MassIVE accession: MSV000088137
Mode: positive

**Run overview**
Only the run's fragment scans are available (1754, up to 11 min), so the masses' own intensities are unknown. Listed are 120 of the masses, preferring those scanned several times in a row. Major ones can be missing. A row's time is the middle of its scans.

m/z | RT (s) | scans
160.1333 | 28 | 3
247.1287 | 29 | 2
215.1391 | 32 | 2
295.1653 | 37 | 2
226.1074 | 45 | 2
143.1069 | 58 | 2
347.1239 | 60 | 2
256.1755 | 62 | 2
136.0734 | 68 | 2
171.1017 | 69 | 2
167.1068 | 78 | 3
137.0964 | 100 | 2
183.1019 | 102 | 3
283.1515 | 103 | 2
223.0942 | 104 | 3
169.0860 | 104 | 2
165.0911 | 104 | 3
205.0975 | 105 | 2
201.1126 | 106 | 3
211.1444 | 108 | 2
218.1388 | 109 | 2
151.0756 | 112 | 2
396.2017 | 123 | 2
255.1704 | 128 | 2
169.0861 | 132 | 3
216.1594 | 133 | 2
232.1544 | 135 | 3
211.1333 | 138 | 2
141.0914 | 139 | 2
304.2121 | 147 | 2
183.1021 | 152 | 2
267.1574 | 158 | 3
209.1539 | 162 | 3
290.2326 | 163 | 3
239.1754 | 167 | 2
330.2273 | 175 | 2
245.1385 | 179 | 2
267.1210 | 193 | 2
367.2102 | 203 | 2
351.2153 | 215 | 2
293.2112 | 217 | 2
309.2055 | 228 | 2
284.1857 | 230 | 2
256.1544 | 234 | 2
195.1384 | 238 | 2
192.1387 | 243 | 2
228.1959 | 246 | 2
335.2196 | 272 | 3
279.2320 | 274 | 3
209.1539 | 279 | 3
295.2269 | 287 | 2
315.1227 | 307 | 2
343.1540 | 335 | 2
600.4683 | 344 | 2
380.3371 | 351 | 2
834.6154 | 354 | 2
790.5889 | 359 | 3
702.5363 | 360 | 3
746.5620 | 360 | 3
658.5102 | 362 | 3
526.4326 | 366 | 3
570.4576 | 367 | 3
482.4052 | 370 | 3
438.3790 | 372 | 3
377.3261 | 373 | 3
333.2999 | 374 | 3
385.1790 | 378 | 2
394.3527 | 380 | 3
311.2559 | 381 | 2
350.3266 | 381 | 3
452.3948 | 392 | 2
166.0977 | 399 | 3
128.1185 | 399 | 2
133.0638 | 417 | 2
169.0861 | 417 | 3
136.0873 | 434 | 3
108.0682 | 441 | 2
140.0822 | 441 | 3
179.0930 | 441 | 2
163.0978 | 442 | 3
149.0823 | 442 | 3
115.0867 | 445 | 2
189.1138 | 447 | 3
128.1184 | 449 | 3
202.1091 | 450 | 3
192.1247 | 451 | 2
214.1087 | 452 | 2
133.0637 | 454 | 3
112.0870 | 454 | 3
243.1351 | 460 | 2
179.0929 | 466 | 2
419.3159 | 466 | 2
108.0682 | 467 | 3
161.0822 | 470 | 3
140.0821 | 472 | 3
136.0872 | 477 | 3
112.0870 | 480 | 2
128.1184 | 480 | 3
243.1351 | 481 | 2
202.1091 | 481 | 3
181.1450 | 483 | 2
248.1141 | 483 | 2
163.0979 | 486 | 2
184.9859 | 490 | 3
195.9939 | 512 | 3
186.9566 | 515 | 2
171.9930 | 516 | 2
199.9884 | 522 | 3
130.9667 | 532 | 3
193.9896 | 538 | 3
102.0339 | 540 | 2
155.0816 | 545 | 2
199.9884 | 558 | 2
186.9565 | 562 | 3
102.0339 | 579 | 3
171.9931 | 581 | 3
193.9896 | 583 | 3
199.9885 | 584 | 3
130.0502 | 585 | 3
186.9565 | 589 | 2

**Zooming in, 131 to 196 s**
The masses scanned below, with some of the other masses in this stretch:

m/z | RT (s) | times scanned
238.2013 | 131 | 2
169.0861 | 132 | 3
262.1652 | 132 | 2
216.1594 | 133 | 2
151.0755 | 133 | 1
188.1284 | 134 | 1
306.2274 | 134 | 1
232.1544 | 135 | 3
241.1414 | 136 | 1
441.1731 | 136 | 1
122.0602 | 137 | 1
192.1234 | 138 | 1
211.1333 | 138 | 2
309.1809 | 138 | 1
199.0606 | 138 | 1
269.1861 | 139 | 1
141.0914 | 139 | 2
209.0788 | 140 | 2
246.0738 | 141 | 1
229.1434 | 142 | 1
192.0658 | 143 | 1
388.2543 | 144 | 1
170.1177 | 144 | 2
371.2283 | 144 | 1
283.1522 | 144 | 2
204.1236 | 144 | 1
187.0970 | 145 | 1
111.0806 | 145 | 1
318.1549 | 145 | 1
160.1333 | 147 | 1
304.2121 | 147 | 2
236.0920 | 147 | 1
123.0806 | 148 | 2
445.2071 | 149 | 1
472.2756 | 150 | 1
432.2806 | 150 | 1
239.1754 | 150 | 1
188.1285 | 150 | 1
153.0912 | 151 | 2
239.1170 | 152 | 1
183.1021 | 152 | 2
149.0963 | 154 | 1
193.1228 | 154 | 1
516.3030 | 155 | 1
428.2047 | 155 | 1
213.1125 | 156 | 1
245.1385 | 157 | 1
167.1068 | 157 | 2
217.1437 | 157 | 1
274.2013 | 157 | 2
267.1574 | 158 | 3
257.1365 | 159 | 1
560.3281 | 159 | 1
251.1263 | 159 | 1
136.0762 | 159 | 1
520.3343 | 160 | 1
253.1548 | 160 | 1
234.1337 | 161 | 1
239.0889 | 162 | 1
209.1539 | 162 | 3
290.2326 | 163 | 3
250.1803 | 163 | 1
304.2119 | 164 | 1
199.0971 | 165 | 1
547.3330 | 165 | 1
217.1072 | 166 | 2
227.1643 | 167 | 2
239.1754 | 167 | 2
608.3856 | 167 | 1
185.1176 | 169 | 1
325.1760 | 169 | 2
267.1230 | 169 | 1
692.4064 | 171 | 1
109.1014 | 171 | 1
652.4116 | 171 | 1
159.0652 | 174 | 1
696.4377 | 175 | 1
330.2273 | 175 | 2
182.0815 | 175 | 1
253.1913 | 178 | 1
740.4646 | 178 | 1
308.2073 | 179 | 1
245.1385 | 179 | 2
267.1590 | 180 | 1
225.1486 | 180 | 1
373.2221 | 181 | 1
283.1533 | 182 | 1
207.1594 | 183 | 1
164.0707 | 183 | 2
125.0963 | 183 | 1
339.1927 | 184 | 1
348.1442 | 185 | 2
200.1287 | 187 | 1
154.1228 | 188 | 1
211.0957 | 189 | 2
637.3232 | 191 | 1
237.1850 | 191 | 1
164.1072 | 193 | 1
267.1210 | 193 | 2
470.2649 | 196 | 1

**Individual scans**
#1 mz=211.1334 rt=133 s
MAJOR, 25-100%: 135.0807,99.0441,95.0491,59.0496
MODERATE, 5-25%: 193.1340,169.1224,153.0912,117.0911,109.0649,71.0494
Ion formula C12H19O3+; adduct and structure open. Estimated probability 1.00.
Peak formulas, by exact mass: 59.0496 = C3H7O+ loss of C9H12O2; 71.0494 = C4H7O+ loss of C8H12O2; 95.0491 = C6H7O+ loss of C6H12O2; 99.0441 = C5H7O2+ loss of C7H12O; 109.0649 = C7H9O+ loss of C5H10O2; 117.0911 = C6H13O2+ loss of C6H6O; 135.0807 = C9H11O+ loss of C3H8O2; 153.0912 = C9H13O2+ loss of C3H6O; 169.1224 = C10H17O2+ loss of C2H2O

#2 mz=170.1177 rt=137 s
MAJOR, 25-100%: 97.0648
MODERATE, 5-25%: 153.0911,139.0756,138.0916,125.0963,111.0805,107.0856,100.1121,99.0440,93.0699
Ion formula C9H16NO2+; adduct and structure open. Estimated probability 1.00.
Peak formulas, by exact mass: 93.0699 = C7H9+ loss of C2H7NO2; 97.0648 = C6H9O+ loss of C3H7NO; 99.0440 = C5H7O2+ loss of C4H9N; 100.1121 = C6H14N+ loss of C3H2O2; 107.0856 = C8H11+ loss of CH5NO2; 111.0805 = C7H11O+ loss of C2H5NO; 125.0963 = C8H13O+ loss of CH3NO; 138.0916 = C8H12NO+ loss of CH4O; 139.0756 = C8H11O2+ loss of CH5N; 153.0911 = C9H13O2+ loss of NH3

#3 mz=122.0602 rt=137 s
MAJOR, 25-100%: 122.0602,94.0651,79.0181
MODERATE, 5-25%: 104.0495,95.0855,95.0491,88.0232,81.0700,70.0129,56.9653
Ion formula C7H8NO+; adduct and structure open. Estimated probability 1.00.
Peak formulas, by exact mass: 79.0181 = C5H3O+ loss of C2H5N; 94.0651 = C6H8N+ loss of CO; 95.0491 = C6H7O+ loss of HCN; 104.0495 = C7H6N+ loss of H2O; 122.0602 = precursor
Possible structures (probability): Benzamide, NC(=O)c1ccccc1 as [M+H]+, p=0.09; Gabaculine, NC1C=CC=C(C(=O)O)C1 as [M+H-H2O]+, p=0.07; NC=C1C=CC=CC1=O as [M+H]+, p=0.03; 6-aminocyclohexa-1,3-diene-1-carboxylic acid, NC1CC=CC=C1C(=O)O as [M+H-H2O]+, p=0.03; not listed, p=0.78

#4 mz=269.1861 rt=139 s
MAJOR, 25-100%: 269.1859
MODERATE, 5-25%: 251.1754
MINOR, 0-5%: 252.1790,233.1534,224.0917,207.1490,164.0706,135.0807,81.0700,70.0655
Ion formula probably C14H25N2O3+. This scan alone may not settle the call. Estimated probability 0.73.
Peak formulas, by exact mass: 81.0700 = C6H9+ loss of C8H16N2O3; 135.0807 = C9H11O+ loss of C5H14N2O2; 207.1490 = C12H19N2O+ loss of C2H6O2; 251.1754 = C14H23N2O2+ loss of H2O; 269.1859 = precursor

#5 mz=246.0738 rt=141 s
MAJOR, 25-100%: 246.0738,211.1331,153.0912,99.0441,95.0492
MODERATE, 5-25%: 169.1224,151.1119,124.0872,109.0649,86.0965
C11H13NNaO4+; most likely C11H13NO4 as [M+Na]+. No structure assigned. Another ion of the same compound would help confirm this. Estimated probability 0.91.
Peak formulas, by exact mass: 95.0492 = C6H7O+ loss of C5H6NNaO3; 99.0441 = C5H7O2+ loss of C6H6NNaO2; 109.0649 = C7H9O+ loss of C4H4NNaO3; 153.0912 = C9H13O2+ loss of C2NNaO2; 246.0738 = precursor

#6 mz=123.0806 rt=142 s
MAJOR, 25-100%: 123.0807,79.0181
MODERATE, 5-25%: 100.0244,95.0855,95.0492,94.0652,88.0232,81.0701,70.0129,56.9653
C8H11O+; most likely C8H10O as [M+H]+. No structure assigned. Estimated probability 0.96.
Peak formulas, by exact mass: 79.0181 = C5H3O+ loss of C3H8; 81.0701 = C6H9+ loss of C2H2O; 95.0492 = C6H7O+ loss of C2H4; 95.0855 = C7H11+ loss of CO; 123.0807 = precursor

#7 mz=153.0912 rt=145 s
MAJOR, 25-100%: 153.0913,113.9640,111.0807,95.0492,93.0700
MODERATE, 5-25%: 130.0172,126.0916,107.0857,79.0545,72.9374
Ion formula C9H13O2+; adduct and structure open. Estimated probability 0.99.
Peak formulas, by exact mass: 79.0545 = C6H7+ loss of C3H6O2; 93.0700 = C7H9+ loss of C2H4O2; 95.0492 = C6H7O+ loss of C3H6O; 107.0857 = C8H11+ loss of CH2O2; 111.0807 = C7H11O+ loss of C2H2O; 153.0913 = precursor

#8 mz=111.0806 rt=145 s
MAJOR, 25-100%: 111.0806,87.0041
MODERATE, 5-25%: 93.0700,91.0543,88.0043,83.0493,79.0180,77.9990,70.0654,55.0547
Mass differences fit H2O to 93.0700, C2H4 to 83.0493. By mass alone: 93.0700 C7H9+, 83.0493 C5H7O+, 70.0654 C4H8N+, 55.0547 C4H7+. Commonly read as 70.0654 (proline immonium), though other structures fit. Formula: undetermined. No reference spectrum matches.

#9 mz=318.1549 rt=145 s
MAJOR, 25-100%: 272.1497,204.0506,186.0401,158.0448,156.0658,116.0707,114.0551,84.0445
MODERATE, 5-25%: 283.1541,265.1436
C14H24NO7+; most likely C14H23NO7 as [M+H]+. No structure assigned. Estimated probability 0.95. Likely class: Carboxylic acids and derivatives.
Peak formulas, by exact mass: 84.0445 = C4H6NO+; 114.0551 = C5H8NO2+; 116.0707 = C5H10NO2+; 156.0658 = C7H10NO3+ loss of C7H14O4; 158.0448 = C6H8NO4+ loss of C8H16O3; 186.0401 = C7H8NO5+ loss of C7H16O2; 204.0506 = C7H10NO6+ loss of C7H14O; 272.1497 = C13H22NO5+ loss of CH2O2

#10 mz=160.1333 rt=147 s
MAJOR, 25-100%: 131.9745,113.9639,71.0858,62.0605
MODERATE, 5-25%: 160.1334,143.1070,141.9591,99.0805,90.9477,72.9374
Ion formula C8H18NO2+; adduct and structure open. Estimated probability 1.00.
Peak formulas, by exact mass: 62.0605 = C2H8NO+ loss of C6H10O; 71.0858 = C5H11+ loss of C3H7NO2; 99.0805 = C6H11O+ loss of C2H7NO; 143.1070 = C8H15O2+ loss of NH3; 160.1334 = precursor

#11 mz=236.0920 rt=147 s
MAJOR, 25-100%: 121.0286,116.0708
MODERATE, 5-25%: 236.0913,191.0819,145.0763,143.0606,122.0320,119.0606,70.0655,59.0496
C12H14NO4+; most likely C12H13NO4 as [M+H]+. No structure assigned. Estimated probability 0.90.
Peak formulas, by exact mass: 59.0496 = C3H7O+ loss of C9H7NO3; 70.0655 = C4H8N+ loss of C8H6O4; 116.0708 = C5H10NO2+ loss of C7H4O2; 121.0286 = C7H5O2+ loss of C5H9NO2; 236.0913 = precursor

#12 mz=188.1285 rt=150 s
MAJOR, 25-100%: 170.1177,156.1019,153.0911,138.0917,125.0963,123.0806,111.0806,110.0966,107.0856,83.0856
Ion formula C9H18NO3+; adduct and structure open. Estimated probability 0.96.
Peak formulas, by exact mass: 83.0856 = C6H11+ loss of C3H7NO3; 107.0856 = C8H11+; 110.0966 = C7H12N+ loss of C2H6O3; 111.0806 = C7H11O+ loss of C2H7NO2; 123.0806 = C8H11O+; 125.0963 = C8H13O+ loss of CH5NO2; 138.0917 = C8H12NO+; 153.0911 = C9H13O2+ loss of H2O + NH3; 156.1019 = C8H14NO2+ loss of CH4O; 170.1177 = C9H16NO2+ loss of H2O

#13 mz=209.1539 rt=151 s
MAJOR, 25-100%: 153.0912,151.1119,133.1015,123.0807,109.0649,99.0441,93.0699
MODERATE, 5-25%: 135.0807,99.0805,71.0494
Ion formula C13H21O2+; adduct and structure open. Estimated probability 0.99.
Peak formulas, by exact mass: 71.0494 = C4H7O+ loss of C9H14O; 93.0699 = C7H9+ loss of C6H12O2; 99.0441 = C5H7O2+ loss of C8H14; 99.0805 = C6H11O+ loss of C7H10O; 109.0649 = C7H9O+ loss of C6H12O; 123.0807 = C8H11O+ loss of C5H10O; 133.1015 = C10H13+ loss of C3H8O2; 135.0807 = C9H11O+ loss of C4H10O; 151.1119 = C10H15O+ loss of C3H6O; 153.0912 = C9H13O2+ loss of C4H8

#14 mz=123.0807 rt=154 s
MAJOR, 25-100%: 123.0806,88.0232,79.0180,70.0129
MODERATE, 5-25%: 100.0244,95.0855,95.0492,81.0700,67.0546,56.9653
Ion formula C8H11O+; adduct and structure open. Possibly formed in the source. Estimated probability 1.00.
Peak formulas, by exact mass: 67.0546 = C5H7+ loss of C3H4O; 79.0180 = C5H3O+ loss of C3H8; 81.0700 = C6H9+ loss of C2H2O; 95.0492 = C6H7O+ loss of C2H4; 95.0855 = C7H11+ loss of CO; 123.0806 = precursor

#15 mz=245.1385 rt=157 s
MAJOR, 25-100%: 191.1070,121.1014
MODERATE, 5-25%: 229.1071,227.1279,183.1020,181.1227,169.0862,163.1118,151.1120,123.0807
C12H21O5+; most likely C12H20O5 as [M+H]+. No structure assigned. Estimated probability 0.94.
Peak formulas, by exact mass: 121.1014 = C9H13+ loss of C3H8O5; 123.0807 = C8H11O+ loss of C4H10O4; 151.1120 = C10H15O+ loss of C2H6O4; 163.1118 = C11H15O+; 169.0862 = C9H13O3+ loss of C3H8O2; 181.1227 = C11H17O2+ loss of CH2O2 + H2O; 183.1020 = C10H15O3+ loss of C2H6O2; 191.1070 = C12H15O2+ loss of 3 H2O; 227.1279 = C12H19O4+ loss of H2O; 229.1071 = C11H17O5+ loss of CH4

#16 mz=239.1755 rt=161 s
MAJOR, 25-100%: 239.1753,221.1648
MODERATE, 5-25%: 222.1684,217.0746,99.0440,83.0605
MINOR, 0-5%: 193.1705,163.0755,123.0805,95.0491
C13H23N2O2+; most likely C13H22N2O2 as [M+H]+. No structure assigned. Estimated probability 0.72.
Peak formulas, by exact mass: 83.0605 = C4H7N2+ loss of C9H16O2; 95.0491 = C6H7O+ loss of C7H16N2O; 99.0440 = C5H7O2+ loss of C8H16N2; 123.0805 = C8H11O+ loss of C5H12N2O; 193.1705 = C12H21N2+ loss of CH2O2; 221.1648 = C13H21N2O+ loss of H2O; 239.1753 = precursor
Possible structures for C13H22N2O2 [M+H]+ (probability): 10-(1H-imidazol-5-yl)decanoic acid, O=C(O)CCCCCCCCCc1cnc[nH]1, p=0.23; 9-(1-methylimidazol-2-yl)nonanoic acid, Cn1ccnc1CCCCCCCCC(=O)O, p=0.03; not listed, p=0.74

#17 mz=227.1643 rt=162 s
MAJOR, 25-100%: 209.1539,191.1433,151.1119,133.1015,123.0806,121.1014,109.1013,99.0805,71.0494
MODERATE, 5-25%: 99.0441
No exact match. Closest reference: 7-methylidene-10-oxo-4-propan-2-ylundec-5-enoic acid, C=C(C=CC(CCC(=O)O)C(C)C)CCC(C)=O ([M+H]+ 253.1798), shifted by -26.0157 (-C2H2). That gives C13H22O3 ([M+H]+). The formula is firmer than the structure.
Peak formulas, by exact mass: 71.0494 = C4H7O+ loss of C9H16O2; 99.0441 = C5H7O2+ loss of C8H16O; 109.1013 = C8H13+ loss of C5H10O3; 121.1014 = C9H13+ loss of C4H10O3; 123.0806 = C8H11O+ loss of C5H12O2; 133.1015 = C10H13+; 151.1119 = C10H15O+ loss of C3H8O2; 191.1433 = C13H19O+ loss of 2 H2O; 209.1539 = C13H21O2+ loss of H2O

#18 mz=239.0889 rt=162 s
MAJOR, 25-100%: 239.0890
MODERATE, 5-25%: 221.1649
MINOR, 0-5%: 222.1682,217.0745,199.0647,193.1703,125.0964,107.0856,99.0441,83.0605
Ion formula probably C10H16NaO5+. This scan alone may not settle the call.

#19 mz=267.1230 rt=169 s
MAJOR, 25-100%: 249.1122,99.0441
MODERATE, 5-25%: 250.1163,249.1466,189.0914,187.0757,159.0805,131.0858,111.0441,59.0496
Ion formula C14H19O5+; adduct and structure open. Estimated probability 1.00.
Peak formulas, by exact mass: 59.0496 = C3H7O+; 99.0441 = C5H7O2+ loss of C9H12O3; 111.0441 = C6H7O2+ loss of C8H12O3; 131.0858 = C10H11+ loss of C4H8O5; 159.0805 = C11H11O+ loss of C3H8O4; 187.0757 = C12H11O2+; 189.0914 = C12H13O2+ loss of C2H6O3; 249.1122 = C14H17O4+ loss of H2O

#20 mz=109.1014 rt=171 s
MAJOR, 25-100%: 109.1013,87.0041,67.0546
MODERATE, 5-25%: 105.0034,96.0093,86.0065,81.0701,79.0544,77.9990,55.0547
Ion formula C8H13+; adduct and structure open. This scan alone may not settle the call.

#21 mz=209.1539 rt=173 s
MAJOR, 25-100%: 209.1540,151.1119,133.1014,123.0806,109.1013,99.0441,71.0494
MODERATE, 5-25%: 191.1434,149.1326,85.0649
Appears at about the same time as scan 17, and the two masses fit one molecule, C13H22O3, as [M+H]+ there and [M+H-H2O]+ here. The ion is then C13H21O2+.
Peak formulas, by exact mass: 71.0494 = C4H7O+ loss of C9H14O; 85.0649 = C5H9O+ loss of C8H12O; 99.0441 = C5H7O2+ loss of C8H14; 109.1013 = C8H13+ loss of C5H8O2; 123.0806 = C8H11O+ loss of C5H10O; 133.1014 = C10H13+ loss of C3H8O2; 149.1326 = C11H17+ loss of C2H4O2; 151.1119 = C10H15O+ loss of C3H6O; 191.1434 = C13H19O+ loss of H2O; 209.1540 = precursor

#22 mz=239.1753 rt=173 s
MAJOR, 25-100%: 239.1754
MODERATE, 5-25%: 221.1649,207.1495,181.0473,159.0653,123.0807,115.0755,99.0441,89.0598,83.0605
Ion formula probably C13H23N2O2+. This scan alone may not settle the call. Estimated probability 0.81.
Peak formulas, by exact mass: 83.0605 = C4H7N2+ loss of C9H16O2; 99.0441 = C5H7O2+ loss of C8H16N2; 115.0755 = C6H11O2+ loss of C7H12N2; 123.0807 = C8H11O+ loss of C5H12N2O; 207.1495 = C12H19N2O+ loss of CH4O; 221.1649 = C13H21N2O+ loss of H2O; 239.1754 = precursor

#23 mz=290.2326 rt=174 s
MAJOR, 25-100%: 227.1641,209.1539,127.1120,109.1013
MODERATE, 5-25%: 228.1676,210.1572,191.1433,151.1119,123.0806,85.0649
C15H32NO4+; most likely C15H28O4 as [M+NH4]+. No structure assigned. Estimated probability 0.85.
Peak formulas, by exact mass: 85.0649 = C5H9O+; 109.1013 = C8H13+; 123.0806 = C8H11O+; 127.1120 = C8H15O+ loss of C7H17NO3; 151.1119 = C10H15O+; 191.1433 = C13H19O+; 209.1539 = C13H21O2+; 227.1641 = C13H23O3+

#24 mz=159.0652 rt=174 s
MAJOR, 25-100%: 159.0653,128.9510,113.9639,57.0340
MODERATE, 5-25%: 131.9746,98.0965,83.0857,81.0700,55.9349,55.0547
Ion formula C7H11O4+; adduct and structure open.

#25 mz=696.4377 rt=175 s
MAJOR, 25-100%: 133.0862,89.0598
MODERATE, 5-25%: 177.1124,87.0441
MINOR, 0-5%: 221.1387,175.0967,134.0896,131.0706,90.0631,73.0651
[M+NH4]+ of C30H62O16, probably HO-PEG15-OH, OCCOCCOCCOCCOCCOCCOCCOCCOCCOCCOCCOCCOCCOCCOCCO. Estimated probability 0.89. Likely class: Organooxygen compounds.
Peak formulas, by exact mass: 87.0441 = C4H7O2+; 89.0598 = C4H9O2+ from *CCOCCO; 131.0706 = C6H11O3+; 133.0862 = C6H13O3+ from *CCOCCOCCO; 177.1124 = C8H17O4+ from *CCOCCOCCOCCO
Possible structures for C30H62O16 [M+NH4]+ (probability): HO-PEG15-OH, OCCOCCOCCOCCOCCOCCOCCOCCOCCOCCOCCOCCOCCOCCOCCO, p=0.89; not listed, p=0.11

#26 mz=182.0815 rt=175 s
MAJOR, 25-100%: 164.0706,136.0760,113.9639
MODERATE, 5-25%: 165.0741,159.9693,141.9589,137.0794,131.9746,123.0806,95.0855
C9H12NO3+; most likely C9H11NO3 as [M+H]+. No structure assigned. Estimated probability 0.90.
Peak formulas, by exact mass: 95.0855 = C7H11+ loss of C2HNO3; 123.0806 = C8H11O+ loss of CHNO2; 136.0760 = C8H10NO+ loss of CH2O2; 164.0706 = C9H10NO2+ loss of H2O

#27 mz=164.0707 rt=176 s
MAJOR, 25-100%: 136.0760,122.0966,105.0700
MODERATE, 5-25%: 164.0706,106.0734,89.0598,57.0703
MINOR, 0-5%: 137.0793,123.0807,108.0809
Ion formula C9H10NO2+; adduct and structure open. This scan alone may not settle the call. Estimated probability 0.97.
Peak formulas, by exact mass: 105.0700 = C8H9+ loss of CHNO2; 108.0809 = C7H10N+ loss of C2O2; 136.0760 = C8H10NO+ loss of CO; 164.0706 = precursor

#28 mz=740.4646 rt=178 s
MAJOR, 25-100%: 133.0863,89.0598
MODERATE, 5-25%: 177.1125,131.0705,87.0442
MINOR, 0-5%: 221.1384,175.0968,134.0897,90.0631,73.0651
[M+NH4]+ of C32H66O17, probably HO-PEG16-OH, OCCOCCOCCOCCOCCOCCOCCOCCOCCOCCOCCOCCOCCOCCOCCOCCO. Estimated probability 0.84.
Peak formulas, by exact mass: 87.0442 = C4H7O2+; 89.0598 = C4H9O2+ from *CCOCCO; 131.0705 = C6H11O3+; 133.0863 = C6H13O3+ from *CCOCCOCCO; 177.1125 = C8H17O4+ from *CCOCCOCCOCCO
Possible structures for C32H66O17 [M+NH4]+ (probability): HO-PEG16-OH, OCCOCCOCCOCCOCCOCCOCCOCCOCCOCCOCCOCCOCCOCCOCCOCCO, p=0.84; not listed, p=0.16

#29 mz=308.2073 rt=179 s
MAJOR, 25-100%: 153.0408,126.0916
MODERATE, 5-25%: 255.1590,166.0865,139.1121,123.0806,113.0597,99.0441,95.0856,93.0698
Ion formula probably C14H30NO6+. This scan alone may not settle the call. Estimated probability 0.78.
Peak formulas, by exact mass: 93.0698 = C7H9+; 95.0856 = C7H11+; 99.0441 = C5H7O2+; 113.0597 = C6H9O2+; 123.0806 = C8H11O+; 126.0916 = C7H12NO+; 139.1121 = C9H15O+; 166.0865 = C9H12NO2+; 255.1590 = C14H23O4+ loss of 2 H2O + NH3

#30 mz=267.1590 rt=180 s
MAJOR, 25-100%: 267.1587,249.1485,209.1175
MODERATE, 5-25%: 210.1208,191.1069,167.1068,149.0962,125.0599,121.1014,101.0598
Ion formula C15H23O4+; adduct and structure open. Estimated probability 1.00.
Peak formulas, by exact mass: 101.0598 = C5H9O2+ loss of C10H14O2; 121.1014 = C9H13+ loss of C6H10O4; 125.0599 = C7H9O2+ loss of C8H14O2; 149.0962 = C10H13O+ loss of C5H10O3; 167.1068 = C10H15O2+ loss of C5H8O2; 191.1069 = C12H15O2+ loss of C3H8O2; 209.1175 = C12H17O3+ loss of C3H6O; 249.1485 = C15H21O3+ loss of H2O; 267.1587 = precursor

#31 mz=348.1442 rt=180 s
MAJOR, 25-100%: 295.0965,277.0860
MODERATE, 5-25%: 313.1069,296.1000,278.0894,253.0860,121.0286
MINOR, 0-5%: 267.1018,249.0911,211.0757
Ion formula C18H22NO6+; adduct and structure open. Estimated probability 0.99.
Peak formulas, by exact mass: 121.0286 = C7H5O2+; 253.0860 = C16H13O3+; 267.1018 = C17H15O3+; 277.0860 = C18H13O3+; 295.0965 = C18H15O4+ loss of 2 H2O + NH3; 313.1069 = C18H17O5+ loss of H2O + NH3

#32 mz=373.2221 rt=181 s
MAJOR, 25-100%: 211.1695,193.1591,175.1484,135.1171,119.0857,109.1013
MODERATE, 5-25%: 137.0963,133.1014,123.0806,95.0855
C19H33O7+; most likely C19H32O7 as [M+H]+. No structure assigned. Estimated probability 0.98. Likely class: Fatty Acyls.
Peak formulas, by exact mass: 95.0855 = C7H11+; 109.1013 = C8H13+; 119.0857 = C9H11+; 123.0806 = C8H11O+; 133.1014 = C10H13+; 135.1171 = C10H15+; 137.0963 = C9H13O+; 175.1484 = C13H19+ loss of C6H14O7; 193.1591 = C13H21O+ loss of C6H12O6; 211.1695 = C13H23O2+ loss of C6H10O5
Possible structures for C19H32O7 [M+H]+ (probability): CC1=CC(=O)CC(C)(C)C1CCC(C)OC1OC(CO)C(O)C(O)C1O, p=0.12; not listed, p=0.88

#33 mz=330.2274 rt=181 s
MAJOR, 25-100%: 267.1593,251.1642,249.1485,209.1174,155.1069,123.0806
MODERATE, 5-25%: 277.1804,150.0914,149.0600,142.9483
Ion formula C17H32NO5+; adduct and structure open. Estimated probability 0.95.
Peak formulas, by exact mass: 123.0806 = C8H11O+; 149.0600 = C9H9O2+; 150.0914 = C9H12NO+; 155.1069 = C9H15O2+ loss of C8H17NO3; 249.1485 = C15H21O3+; 251.1642 = C15H23O3+; 267.1593 = C15H23O4+; 277.1804 = C17H25O3+ loss of 2 H2O + NH3

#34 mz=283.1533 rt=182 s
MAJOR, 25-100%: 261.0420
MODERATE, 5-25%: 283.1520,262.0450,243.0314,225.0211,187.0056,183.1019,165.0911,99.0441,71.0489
Ion formula probably C15H23O5+. This scan alone may not settle the call. Some main peaks are unassigned, so the spectrum may be mixed.

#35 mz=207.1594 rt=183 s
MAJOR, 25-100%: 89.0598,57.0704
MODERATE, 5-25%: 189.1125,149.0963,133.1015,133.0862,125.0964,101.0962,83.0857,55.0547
[M+H]+ of C10H22O4, probably Triethylene glycol monobutyl ether, CCCCOCCOCCOCCO. Estimated probability 0.83. Likely class: Organooxygen compounds.
Peak formulas, by exact mass: 55.0547 = C4H7+; 57.0704 = C4H9+ from *CCCC; 83.0857 = C6H11+; 89.0598 = C4H9O2+ from *CCOCCO; 101.0962 = C6H13O+ from *CCOCCCC; 125.0964 = C8H13O+; 133.0862 = C6H13O3+ from *CCOCCOCCO
Possible structures for C10H22O4 [M+H]+ (probability): Triethylene glycol monobutyl ether, CCCCOCCOCCOCCO, p=0.83; not listed, p=0.17

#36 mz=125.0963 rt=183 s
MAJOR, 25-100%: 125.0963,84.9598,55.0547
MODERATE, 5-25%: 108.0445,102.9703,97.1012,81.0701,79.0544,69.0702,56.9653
C8H13O+; most likely C8H12O as [M+H]+. No structure assigned. Some main peaks are unassigned, so the spectrum may be mixed.

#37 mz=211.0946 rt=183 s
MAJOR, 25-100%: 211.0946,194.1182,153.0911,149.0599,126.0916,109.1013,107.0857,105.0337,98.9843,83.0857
C9H16NaO4+; most likely C9H16O4 as [M+Na]+. No structure assigned. This scan alone may not settle the call. Estimated probability 0.78.
Peak formulas, by exact mass: 83.0857 = C6H11+ loss of C3H5NaO4; 105.0337 = C7H5O+; 107.0857 = C8H11+; 109.1013 = C8H13+ loss of CH3NaO4; 153.0911 = C9H13O2+; 211.0946 = precursor
Possible structures for C9H16O4 [M+Na]+ (probability): Azelaic acid, O=C(O)CCCCCCCC(=O)O, p=0.09; 4,6-dihydroxy-3,5,7-trimethyloxepan-2-one, CC1OC(=O)C(C)C(O)C(C)C1O, p=0.03; not listed, p=0.88

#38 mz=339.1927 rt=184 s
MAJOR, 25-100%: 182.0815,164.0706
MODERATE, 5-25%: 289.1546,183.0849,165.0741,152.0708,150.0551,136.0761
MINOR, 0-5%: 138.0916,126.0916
By mass alone: 152.0708 C8H10NO2+, 136.0761 C8H10NO+. Formula: undetermined. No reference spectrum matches.

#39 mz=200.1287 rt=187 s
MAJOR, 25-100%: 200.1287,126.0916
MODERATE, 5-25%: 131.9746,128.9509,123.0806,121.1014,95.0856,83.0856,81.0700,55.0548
Ion formula probably C10H18NO3+. This scan alone may not settle the call. Estimated probability 0.81.
Peak formulas, by exact mass: 55.0548 = C4H7+ loss of C6H11NO3; 81.0700 = C6H9+ loss of C4H9NO3; 83.0856 = C6H11+ loss of C4H7NO3; 95.0856 = C7H11+ loss of C3H7NO3; 121.1014 = C9H13+ loss of CH5NO3; 123.0806 = C8H11O+ loss of C2H7NO2; 126.0916 = C7H12NO+ loss of C3H6O2; 200.1287 = precursor

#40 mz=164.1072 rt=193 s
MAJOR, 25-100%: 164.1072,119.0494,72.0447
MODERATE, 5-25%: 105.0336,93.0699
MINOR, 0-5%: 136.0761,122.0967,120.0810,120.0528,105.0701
C10H14NO+; most likely C10H13NO as [M+H]+. No structure assigned. Estimated probability 0.99.
Peak formulas, by exact mass: 72.0447 = C3H6NO+ loss of C7H8; 93.0699 = C7H9+ loss of C3H5NO; 105.0336 = C7H5O+ loss of C3H9N; 105.0701 = C8H9+ loss of C2H5NO; 119.0494 = C8H7O+ loss of C2H7N; 120.0810 = C8H10N+ loss of C2H4O; 122.0967 = C8H12N+ loss of C2H2O; 136.0761 = C8H10NO+ loss of C2H4; 164.1072 = precursor

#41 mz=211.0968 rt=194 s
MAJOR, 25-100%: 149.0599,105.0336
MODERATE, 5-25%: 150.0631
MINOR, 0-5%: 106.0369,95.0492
C11H15O4+; most likely C11H14O4 as [M+H]+. No structure assigned. Estimated probability 1.00. Likely class: Benzene and substituted derivatives.
Peak formulas, by exact mass: 105.0336 = C7H5O+ loss of C4H10O3; 149.0599 = C9H9O2+ loss of C2H6O2
Possible structures for C11H14O4 [M+H]+ (probability): 2-(2-Hydroxyethoxy)ethyl benzoate, O=C(OCCOCCO)c1ccccc1, p=0.54; not listed, p=0.46

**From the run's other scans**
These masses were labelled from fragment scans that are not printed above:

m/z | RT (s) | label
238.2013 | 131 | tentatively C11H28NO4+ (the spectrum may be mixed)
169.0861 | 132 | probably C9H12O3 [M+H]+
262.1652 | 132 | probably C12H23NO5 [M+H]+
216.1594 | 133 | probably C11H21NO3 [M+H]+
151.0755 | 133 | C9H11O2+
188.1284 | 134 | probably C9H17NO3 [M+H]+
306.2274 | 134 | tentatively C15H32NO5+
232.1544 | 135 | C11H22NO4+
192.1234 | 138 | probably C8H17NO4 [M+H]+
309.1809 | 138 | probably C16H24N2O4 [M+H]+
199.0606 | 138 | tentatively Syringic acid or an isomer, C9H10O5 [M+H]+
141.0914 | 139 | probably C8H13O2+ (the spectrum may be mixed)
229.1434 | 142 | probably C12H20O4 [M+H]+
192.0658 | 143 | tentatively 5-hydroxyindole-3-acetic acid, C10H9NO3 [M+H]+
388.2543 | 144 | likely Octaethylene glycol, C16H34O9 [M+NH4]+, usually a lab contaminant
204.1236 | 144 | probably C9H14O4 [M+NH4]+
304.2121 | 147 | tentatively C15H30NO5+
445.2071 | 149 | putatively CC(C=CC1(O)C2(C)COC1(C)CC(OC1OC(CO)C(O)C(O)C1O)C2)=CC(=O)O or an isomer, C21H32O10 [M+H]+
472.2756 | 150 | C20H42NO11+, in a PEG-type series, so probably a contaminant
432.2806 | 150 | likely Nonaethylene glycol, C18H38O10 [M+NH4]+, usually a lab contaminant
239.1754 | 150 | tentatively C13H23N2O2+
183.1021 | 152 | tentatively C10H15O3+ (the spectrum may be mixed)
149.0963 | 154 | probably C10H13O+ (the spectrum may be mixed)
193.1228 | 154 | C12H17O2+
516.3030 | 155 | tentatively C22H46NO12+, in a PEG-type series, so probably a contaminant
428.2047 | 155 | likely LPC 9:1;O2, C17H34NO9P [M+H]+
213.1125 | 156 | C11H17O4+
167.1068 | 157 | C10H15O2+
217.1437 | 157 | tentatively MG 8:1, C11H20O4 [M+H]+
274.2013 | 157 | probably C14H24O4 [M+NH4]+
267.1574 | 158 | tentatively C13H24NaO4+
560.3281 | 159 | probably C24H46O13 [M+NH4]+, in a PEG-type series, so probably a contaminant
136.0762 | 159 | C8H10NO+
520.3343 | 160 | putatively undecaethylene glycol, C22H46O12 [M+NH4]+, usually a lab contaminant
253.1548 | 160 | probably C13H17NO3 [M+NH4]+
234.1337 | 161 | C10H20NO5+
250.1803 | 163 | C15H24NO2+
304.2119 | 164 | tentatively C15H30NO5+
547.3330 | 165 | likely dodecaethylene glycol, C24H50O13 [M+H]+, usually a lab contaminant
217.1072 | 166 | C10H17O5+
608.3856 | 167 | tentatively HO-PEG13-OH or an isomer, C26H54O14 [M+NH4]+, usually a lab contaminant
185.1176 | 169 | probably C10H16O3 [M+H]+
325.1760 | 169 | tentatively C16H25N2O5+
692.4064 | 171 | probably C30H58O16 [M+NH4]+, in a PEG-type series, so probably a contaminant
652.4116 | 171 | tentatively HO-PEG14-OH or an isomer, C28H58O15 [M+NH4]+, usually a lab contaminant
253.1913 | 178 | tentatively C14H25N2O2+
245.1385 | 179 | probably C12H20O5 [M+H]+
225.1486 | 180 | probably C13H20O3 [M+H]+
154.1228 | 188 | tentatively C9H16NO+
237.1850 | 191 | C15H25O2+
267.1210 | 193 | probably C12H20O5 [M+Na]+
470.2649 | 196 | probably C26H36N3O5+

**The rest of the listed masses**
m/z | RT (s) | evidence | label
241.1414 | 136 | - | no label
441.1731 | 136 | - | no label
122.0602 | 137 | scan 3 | C7H8NO+
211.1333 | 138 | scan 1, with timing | probably [M+H-H2O]+ of the molecule that gives 229.1434 (C12H20O4)
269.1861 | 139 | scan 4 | tentatively C14H25N2O3+
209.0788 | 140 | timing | probably [M+Na]+ of the molecule that gives 204.1236 (C9H14O4)
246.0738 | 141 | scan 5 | probably C11H13NO4 [M+Na]+
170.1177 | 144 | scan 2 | C9H16NO2+
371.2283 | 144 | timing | probably [M+H]+ of the molecule that gives 388.2543 (likely Octaethylene glycol), usually a lab contaminant
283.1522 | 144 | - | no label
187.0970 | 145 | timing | probably [M+H]+ of the molecule that gives 204.1236 (C9H14O4)
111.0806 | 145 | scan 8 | no label
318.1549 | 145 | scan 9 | probably C14H23NO7 [M+H]+
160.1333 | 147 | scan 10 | C8H18NO2+
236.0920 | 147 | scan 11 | probably C12H13NO4 [M+H]+
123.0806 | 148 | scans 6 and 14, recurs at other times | probably C8H10O [M+H]+ (perhaps background, or a peak's tail)
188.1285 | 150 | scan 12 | C9H18NO3+
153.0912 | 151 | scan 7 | C9H13O2+
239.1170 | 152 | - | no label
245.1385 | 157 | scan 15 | probably C12H20O5 [M+H]+
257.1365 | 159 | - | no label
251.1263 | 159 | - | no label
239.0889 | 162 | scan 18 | tentatively C10H16NaO5+
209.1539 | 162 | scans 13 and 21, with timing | probably [M+H-H2O]+ of the molecule that gives 227.1643 (C13H22O3)
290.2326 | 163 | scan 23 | probably C15H28O4 [M+NH4]+
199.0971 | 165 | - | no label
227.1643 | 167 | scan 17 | probably C13H22O3 [M+H]+
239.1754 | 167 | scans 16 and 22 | probably C13H22N2O2 [M+H]+
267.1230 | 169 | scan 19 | C14H19O5+
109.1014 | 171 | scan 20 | probably C8H13+
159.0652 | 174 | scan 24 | probably C7H11O4+
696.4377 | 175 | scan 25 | likely HO-PEG15-OH, C30H62O16 [M+NH4]+, usually a lab contaminant
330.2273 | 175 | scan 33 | C17H32NO5+
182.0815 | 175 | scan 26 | probably C9H11NO3 [M+H]+
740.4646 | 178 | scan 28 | likely HO-PEG16-OH, C32H66O17 [M+NH4]+, usually a lab contaminant
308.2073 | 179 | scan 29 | tentatively C14H30NO6+
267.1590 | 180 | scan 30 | C15H23O4+
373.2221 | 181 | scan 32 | probably C19H32O7 [M+H]+
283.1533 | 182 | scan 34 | tentatively C15H23O5+ (the spectrum may be mixed)
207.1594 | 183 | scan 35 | likely Triethylene glycol monobutyl ether, C10H22O4 [M+H]+, usually a lab contaminant
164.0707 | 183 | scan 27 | probably C9H10NO2+
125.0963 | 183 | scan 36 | probably C8H12O [M+H]+ (the spectrum may be mixed)
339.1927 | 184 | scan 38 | no label
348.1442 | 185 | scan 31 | C18H22NO6+
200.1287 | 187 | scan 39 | tentatively C10H18NO3+
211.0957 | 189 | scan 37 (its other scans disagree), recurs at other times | probably C9H16O4 [M+Na]+ (perhaps background, or a peak's tail)
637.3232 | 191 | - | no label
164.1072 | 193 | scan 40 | probably C10H13NO [M+H]+

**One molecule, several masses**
- At 142 s, 2 masses probably come from one molecule, C12H20O4: 229.1434 [M+H]+ and 211.1333 [M+H-H2O]+.
- At 144 s, 2 masses probably come from one molecule, likely Octaethylene glycol (C16H34O9), usually a lab contaminant: 388.2543 [M+NH4]+ and 371.2283 [M+H]+.
- At 144 s, 3 masses probably come from one molecule, C9H14O4: 204.1236 [M+NH4]+, 187.0970 [M+H]+ and 209.0788 [M+Na]+.
- At 167 s, 2 masses probably come from one molecule, C13H22O3: 227.1643 [M+H]+ and 209.1539 [M+H-H2O]+.